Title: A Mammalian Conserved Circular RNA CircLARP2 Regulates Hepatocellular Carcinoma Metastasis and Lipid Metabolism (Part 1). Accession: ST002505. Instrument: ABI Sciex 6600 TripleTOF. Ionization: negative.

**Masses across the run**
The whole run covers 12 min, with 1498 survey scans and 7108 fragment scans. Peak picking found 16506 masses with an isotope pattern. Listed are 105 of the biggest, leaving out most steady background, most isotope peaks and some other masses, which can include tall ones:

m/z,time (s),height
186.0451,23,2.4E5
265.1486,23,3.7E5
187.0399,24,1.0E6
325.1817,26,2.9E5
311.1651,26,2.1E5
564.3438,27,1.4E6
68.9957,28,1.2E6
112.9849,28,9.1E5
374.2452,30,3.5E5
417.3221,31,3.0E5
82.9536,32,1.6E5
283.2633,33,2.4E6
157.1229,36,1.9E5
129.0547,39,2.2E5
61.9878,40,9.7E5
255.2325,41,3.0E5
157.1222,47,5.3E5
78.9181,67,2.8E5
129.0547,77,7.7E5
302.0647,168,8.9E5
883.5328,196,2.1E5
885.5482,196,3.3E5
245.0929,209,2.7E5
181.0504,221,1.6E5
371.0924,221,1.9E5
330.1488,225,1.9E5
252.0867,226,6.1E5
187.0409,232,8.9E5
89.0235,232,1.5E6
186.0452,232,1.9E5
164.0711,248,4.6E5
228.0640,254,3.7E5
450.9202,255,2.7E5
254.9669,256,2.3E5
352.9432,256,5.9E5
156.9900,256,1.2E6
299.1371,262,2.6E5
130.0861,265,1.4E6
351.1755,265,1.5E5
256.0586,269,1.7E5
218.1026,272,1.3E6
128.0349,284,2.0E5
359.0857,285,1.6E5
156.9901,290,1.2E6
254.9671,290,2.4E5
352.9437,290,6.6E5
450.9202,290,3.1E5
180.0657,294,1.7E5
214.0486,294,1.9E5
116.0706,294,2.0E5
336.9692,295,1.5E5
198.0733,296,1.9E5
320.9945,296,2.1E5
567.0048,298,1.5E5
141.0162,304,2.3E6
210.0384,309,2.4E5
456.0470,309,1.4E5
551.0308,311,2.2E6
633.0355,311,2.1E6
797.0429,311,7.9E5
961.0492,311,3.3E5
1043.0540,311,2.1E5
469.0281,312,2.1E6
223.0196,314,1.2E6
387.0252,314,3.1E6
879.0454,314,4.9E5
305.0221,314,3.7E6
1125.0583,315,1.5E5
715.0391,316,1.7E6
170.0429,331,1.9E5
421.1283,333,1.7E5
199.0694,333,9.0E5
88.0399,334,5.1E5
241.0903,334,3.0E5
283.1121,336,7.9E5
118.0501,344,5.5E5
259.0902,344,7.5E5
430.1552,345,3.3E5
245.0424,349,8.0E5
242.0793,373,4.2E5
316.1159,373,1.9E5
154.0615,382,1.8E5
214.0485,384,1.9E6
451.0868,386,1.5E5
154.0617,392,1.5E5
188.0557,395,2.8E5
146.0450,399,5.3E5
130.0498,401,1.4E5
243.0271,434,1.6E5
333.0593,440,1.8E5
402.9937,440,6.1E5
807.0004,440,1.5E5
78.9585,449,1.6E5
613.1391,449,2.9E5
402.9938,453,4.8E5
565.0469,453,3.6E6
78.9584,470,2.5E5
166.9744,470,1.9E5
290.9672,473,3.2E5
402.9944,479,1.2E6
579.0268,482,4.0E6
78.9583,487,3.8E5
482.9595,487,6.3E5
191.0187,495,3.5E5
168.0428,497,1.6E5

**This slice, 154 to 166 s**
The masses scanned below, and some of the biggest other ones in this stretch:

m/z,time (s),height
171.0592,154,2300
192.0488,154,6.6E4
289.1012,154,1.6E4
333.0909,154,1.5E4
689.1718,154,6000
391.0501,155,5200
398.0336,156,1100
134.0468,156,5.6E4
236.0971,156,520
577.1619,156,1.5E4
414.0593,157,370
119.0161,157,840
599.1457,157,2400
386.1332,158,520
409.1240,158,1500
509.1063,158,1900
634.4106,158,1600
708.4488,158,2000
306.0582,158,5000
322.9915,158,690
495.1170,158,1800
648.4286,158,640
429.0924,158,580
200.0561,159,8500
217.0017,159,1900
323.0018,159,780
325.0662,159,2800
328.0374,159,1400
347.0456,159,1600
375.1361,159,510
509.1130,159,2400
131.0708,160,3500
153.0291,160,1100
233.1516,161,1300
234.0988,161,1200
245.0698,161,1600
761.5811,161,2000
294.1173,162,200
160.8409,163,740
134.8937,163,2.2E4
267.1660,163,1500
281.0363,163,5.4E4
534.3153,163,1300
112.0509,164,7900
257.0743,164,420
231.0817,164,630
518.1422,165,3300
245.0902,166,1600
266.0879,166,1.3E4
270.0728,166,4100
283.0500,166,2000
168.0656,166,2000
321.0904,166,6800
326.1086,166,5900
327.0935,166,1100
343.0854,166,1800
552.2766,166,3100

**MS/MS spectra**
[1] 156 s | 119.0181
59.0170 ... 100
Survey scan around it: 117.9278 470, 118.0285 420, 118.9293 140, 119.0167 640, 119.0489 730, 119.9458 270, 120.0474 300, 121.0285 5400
Composition C4H7O2S-; not identified further. A better scan would help confirm this. Much of the strong signal is not assigned to this ion. The spectrum may be mixed.

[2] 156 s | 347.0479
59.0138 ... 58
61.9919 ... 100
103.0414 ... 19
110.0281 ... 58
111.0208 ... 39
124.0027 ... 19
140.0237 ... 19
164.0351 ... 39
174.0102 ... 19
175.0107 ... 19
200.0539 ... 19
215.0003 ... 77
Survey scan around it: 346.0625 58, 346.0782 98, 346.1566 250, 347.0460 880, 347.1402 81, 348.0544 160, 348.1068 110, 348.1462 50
By mass alone: 59.0138 C2H3O2-. Formula candidates: C13H16ClN2O5S-, score 0.09.

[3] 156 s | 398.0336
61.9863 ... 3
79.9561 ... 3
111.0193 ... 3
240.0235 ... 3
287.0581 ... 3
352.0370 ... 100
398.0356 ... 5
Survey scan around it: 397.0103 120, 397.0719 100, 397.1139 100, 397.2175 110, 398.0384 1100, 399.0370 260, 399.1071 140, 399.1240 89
Not annotated.

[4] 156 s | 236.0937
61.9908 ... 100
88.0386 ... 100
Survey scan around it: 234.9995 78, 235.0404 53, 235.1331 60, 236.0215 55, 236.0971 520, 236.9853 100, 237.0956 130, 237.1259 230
Composition C12H14NO4-; not identified further. A better scan would help confirm this. Much of the strong signal is not assigned to this ion.

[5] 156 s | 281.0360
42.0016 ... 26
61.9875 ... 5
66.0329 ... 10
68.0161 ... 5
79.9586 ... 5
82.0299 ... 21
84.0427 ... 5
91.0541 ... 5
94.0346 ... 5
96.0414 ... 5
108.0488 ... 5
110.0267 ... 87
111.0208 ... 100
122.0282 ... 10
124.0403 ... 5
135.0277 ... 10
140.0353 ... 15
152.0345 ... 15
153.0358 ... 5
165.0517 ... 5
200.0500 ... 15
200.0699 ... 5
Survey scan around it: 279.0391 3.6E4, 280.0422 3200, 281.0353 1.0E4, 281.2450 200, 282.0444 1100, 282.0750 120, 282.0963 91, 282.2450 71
By mass alone: 140.0353 C6H6NO3-, 82.0299 C4H4NO-.

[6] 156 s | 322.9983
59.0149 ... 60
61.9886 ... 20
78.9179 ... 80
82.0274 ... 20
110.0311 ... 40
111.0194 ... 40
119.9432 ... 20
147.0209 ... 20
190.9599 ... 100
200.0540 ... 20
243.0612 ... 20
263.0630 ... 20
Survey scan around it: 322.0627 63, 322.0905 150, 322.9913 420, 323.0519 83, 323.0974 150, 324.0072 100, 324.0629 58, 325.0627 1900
By mass alone: 111.0194 C4H3N2O2-, 59.0149 C2H3O2-.

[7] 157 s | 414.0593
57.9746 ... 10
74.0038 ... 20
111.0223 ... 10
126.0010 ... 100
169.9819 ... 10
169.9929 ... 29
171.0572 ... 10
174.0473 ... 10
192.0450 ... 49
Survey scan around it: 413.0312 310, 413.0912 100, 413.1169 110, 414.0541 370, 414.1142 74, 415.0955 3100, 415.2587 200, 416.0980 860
Formula candidates: C19H16N3O4S2-, score 0.36.

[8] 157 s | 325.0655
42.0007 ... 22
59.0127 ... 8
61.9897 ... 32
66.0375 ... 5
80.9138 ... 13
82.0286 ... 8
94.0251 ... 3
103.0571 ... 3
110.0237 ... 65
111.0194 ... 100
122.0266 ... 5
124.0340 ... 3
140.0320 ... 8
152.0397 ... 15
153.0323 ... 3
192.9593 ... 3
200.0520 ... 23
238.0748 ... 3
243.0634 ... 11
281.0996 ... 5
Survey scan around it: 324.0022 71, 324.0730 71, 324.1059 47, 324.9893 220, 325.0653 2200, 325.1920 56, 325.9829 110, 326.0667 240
By mass alone: 111.0194 C4H3N2O2-, 59.0127 C2H3O2-.

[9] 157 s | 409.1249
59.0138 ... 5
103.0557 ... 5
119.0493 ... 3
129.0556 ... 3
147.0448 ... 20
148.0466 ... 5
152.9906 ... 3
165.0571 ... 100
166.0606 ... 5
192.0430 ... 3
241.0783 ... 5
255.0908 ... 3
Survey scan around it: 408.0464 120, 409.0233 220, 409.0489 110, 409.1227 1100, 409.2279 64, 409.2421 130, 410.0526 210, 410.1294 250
Formula candidates: C18H21N2O9-, score 0.71. Top candidate: [M-H]- of C18H22N2O9. If C18H21N2O9-: assigned ions: 241.0783 C17H9N2-, 165.0571 C9H9O3-, 147.0448 C9H7O2-, 103.0557 C8H7-, 59.0138 C2H3O2-.

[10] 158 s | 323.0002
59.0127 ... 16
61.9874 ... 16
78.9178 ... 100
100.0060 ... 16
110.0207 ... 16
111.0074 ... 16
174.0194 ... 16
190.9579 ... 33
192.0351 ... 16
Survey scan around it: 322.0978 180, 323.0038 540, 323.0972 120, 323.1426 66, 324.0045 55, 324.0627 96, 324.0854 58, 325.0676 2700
Losses from the precursor: C5H8O4 to 190.9579. By mass alone: 59.0127 C2H3O2-.

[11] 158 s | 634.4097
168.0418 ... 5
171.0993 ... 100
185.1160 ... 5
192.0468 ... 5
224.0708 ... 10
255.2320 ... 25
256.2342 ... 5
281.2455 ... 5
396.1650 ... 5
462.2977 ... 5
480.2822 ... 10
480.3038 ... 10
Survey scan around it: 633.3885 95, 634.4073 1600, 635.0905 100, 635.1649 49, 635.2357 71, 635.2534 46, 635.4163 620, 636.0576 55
Composition C32H61NO9P-; not identified further. A better scan would help confirm this.

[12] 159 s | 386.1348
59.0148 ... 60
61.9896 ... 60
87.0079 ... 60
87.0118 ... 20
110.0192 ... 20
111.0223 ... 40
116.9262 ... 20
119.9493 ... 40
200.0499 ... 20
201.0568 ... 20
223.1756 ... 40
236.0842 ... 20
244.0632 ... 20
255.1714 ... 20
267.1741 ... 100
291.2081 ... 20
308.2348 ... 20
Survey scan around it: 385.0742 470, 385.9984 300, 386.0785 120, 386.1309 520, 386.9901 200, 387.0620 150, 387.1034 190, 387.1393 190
By mass alone: 87.0079 C3H3O3-, 59.0148 C2H3O2-. The spectrum may be mixed.

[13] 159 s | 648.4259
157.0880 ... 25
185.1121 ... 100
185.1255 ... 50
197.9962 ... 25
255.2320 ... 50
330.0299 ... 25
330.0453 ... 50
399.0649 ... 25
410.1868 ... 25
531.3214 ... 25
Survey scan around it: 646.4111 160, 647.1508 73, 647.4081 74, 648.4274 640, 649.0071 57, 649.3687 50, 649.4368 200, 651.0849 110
Tentative composition C33H63NO9P-. A better scan would help confirm this.

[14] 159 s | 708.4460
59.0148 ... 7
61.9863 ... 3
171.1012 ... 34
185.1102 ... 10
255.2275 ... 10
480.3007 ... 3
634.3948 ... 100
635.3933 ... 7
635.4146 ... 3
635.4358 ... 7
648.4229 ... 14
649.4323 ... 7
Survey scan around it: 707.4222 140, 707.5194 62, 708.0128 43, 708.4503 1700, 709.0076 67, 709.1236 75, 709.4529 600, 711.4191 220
Tentative composition C35H67NO11P-. This ion alone may not settle the call. Much of the strong signal is not assigned to this ion.

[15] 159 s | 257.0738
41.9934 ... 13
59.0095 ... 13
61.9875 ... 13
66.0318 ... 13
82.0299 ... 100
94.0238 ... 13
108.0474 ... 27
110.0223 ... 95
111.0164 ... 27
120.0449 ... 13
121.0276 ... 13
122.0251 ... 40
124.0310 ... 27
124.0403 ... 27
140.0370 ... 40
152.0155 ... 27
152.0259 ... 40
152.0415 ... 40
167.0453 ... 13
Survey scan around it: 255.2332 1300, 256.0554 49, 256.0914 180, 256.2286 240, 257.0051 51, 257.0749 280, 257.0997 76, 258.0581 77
By mass alone: 82.0299 C4H4NO-. The spectrum may be mixed.

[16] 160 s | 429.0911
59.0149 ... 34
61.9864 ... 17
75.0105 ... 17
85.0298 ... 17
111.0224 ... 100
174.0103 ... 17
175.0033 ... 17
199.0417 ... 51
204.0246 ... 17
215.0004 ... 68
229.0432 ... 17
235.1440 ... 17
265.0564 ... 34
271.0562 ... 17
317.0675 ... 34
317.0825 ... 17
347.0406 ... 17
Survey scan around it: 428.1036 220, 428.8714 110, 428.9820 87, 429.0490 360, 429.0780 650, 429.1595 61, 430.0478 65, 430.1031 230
By mass alone: 85.0298 C4H5O2-, 59.0149 C2H3O2-.

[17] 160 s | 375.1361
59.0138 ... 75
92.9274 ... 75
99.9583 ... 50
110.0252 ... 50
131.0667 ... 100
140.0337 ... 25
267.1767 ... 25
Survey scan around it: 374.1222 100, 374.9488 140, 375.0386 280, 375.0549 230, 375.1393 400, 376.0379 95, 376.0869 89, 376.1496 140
By mass alone: 110.0252 C5H4NO2-, 59.0138 C2H3O2-. The spectrum may be mixed.

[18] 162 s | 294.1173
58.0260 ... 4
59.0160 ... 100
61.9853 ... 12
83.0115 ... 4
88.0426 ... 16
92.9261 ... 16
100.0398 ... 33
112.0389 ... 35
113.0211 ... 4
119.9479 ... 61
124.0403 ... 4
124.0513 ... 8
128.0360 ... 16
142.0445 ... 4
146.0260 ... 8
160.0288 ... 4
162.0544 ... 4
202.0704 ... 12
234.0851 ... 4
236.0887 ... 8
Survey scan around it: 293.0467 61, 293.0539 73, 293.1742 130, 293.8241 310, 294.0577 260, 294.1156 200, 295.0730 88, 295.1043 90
Tentative composition C11H20NO8-. This ion alone may not settle the call. Much of the strong signal is not assigned to this ion. The spectrum may be mixed.

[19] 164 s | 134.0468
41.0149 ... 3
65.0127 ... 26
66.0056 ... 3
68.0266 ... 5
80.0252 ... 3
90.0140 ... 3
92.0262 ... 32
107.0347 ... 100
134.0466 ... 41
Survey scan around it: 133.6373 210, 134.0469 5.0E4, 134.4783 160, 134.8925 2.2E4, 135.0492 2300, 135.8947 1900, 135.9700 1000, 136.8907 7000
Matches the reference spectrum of Adenine. Formula C5H5N5, ion [M-H]-, structure [nH]1cnc2c(N)ncnc12. Belongs to Organoheterocyclic compounds > Imidazopyrimidines.
Annotated peaks: 80.0252 = C3H2N3- | 92.0262 = C4H2N3- | 134.0466 = C5H4N5- precursor

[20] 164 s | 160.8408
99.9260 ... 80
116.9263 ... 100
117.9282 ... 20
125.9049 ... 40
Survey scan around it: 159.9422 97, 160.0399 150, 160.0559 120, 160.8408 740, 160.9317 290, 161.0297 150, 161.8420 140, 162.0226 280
Likely inorganic or metal-containing ion. A better scan would help confirm this.

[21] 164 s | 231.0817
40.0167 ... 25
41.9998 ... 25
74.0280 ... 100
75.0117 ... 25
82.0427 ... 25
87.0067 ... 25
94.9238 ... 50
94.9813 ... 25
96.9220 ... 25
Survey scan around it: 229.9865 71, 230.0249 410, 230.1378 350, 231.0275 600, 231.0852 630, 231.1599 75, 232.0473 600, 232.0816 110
Composition C9H15N2O3S-; not identified further. A better scan would help confirm this. Much of the strong signal is not assigned to this ion.

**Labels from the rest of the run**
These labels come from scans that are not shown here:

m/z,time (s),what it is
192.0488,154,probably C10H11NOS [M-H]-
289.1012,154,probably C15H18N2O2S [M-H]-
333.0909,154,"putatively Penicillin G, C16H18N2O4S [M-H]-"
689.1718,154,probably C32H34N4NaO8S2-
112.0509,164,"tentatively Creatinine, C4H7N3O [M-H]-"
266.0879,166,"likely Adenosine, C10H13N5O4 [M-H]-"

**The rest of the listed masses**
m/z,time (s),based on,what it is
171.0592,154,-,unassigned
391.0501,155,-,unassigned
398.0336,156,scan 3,unassigned
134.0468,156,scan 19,"putatively Adenine, C5H5N5 [M-H]-"
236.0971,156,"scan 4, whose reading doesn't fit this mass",unassigned
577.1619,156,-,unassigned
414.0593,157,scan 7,unassigned
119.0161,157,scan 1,probably C4H7O2S- (the spectrum may be mixed)
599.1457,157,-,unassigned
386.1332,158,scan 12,unassigned
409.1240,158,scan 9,unassigned
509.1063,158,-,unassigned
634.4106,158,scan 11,probably C32H61NO9P-
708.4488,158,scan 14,tentatively C35H67NO11P- (the spectrum may be mixed)
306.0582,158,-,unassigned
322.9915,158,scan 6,unassigned
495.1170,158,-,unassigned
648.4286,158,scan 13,tentatively C33H63NO9P-
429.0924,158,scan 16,unassigned
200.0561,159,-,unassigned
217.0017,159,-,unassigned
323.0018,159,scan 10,unassigned
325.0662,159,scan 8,unassigned
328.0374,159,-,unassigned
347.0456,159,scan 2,unassigned
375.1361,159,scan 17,unassigned
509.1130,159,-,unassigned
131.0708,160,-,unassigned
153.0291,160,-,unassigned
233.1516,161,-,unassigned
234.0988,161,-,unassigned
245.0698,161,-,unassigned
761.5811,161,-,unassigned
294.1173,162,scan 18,tentatively C11H20NO8- (the spectrum may be mixed)
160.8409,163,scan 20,probably an inorganic or metal-containing ion
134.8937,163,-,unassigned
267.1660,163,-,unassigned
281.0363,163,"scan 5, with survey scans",probably an isotope peak of 279.0377
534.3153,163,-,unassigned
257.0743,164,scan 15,unassigned
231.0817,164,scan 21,probably C9H15N2O3S- (the spectrum may be mixed)
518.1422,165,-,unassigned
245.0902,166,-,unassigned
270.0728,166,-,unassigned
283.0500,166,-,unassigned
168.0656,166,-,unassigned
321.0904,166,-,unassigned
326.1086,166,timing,probably [M+CH3COO]- of the molecule that gives 266.0879 (likely Adenosine)
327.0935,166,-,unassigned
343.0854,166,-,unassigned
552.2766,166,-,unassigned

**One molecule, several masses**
- At 166 s, 2 masses probably come from one molecule, likely Adenosine (C10H13N5O4): 266.0879 [M-H]- and 326.1086 [M+CH3COO]-.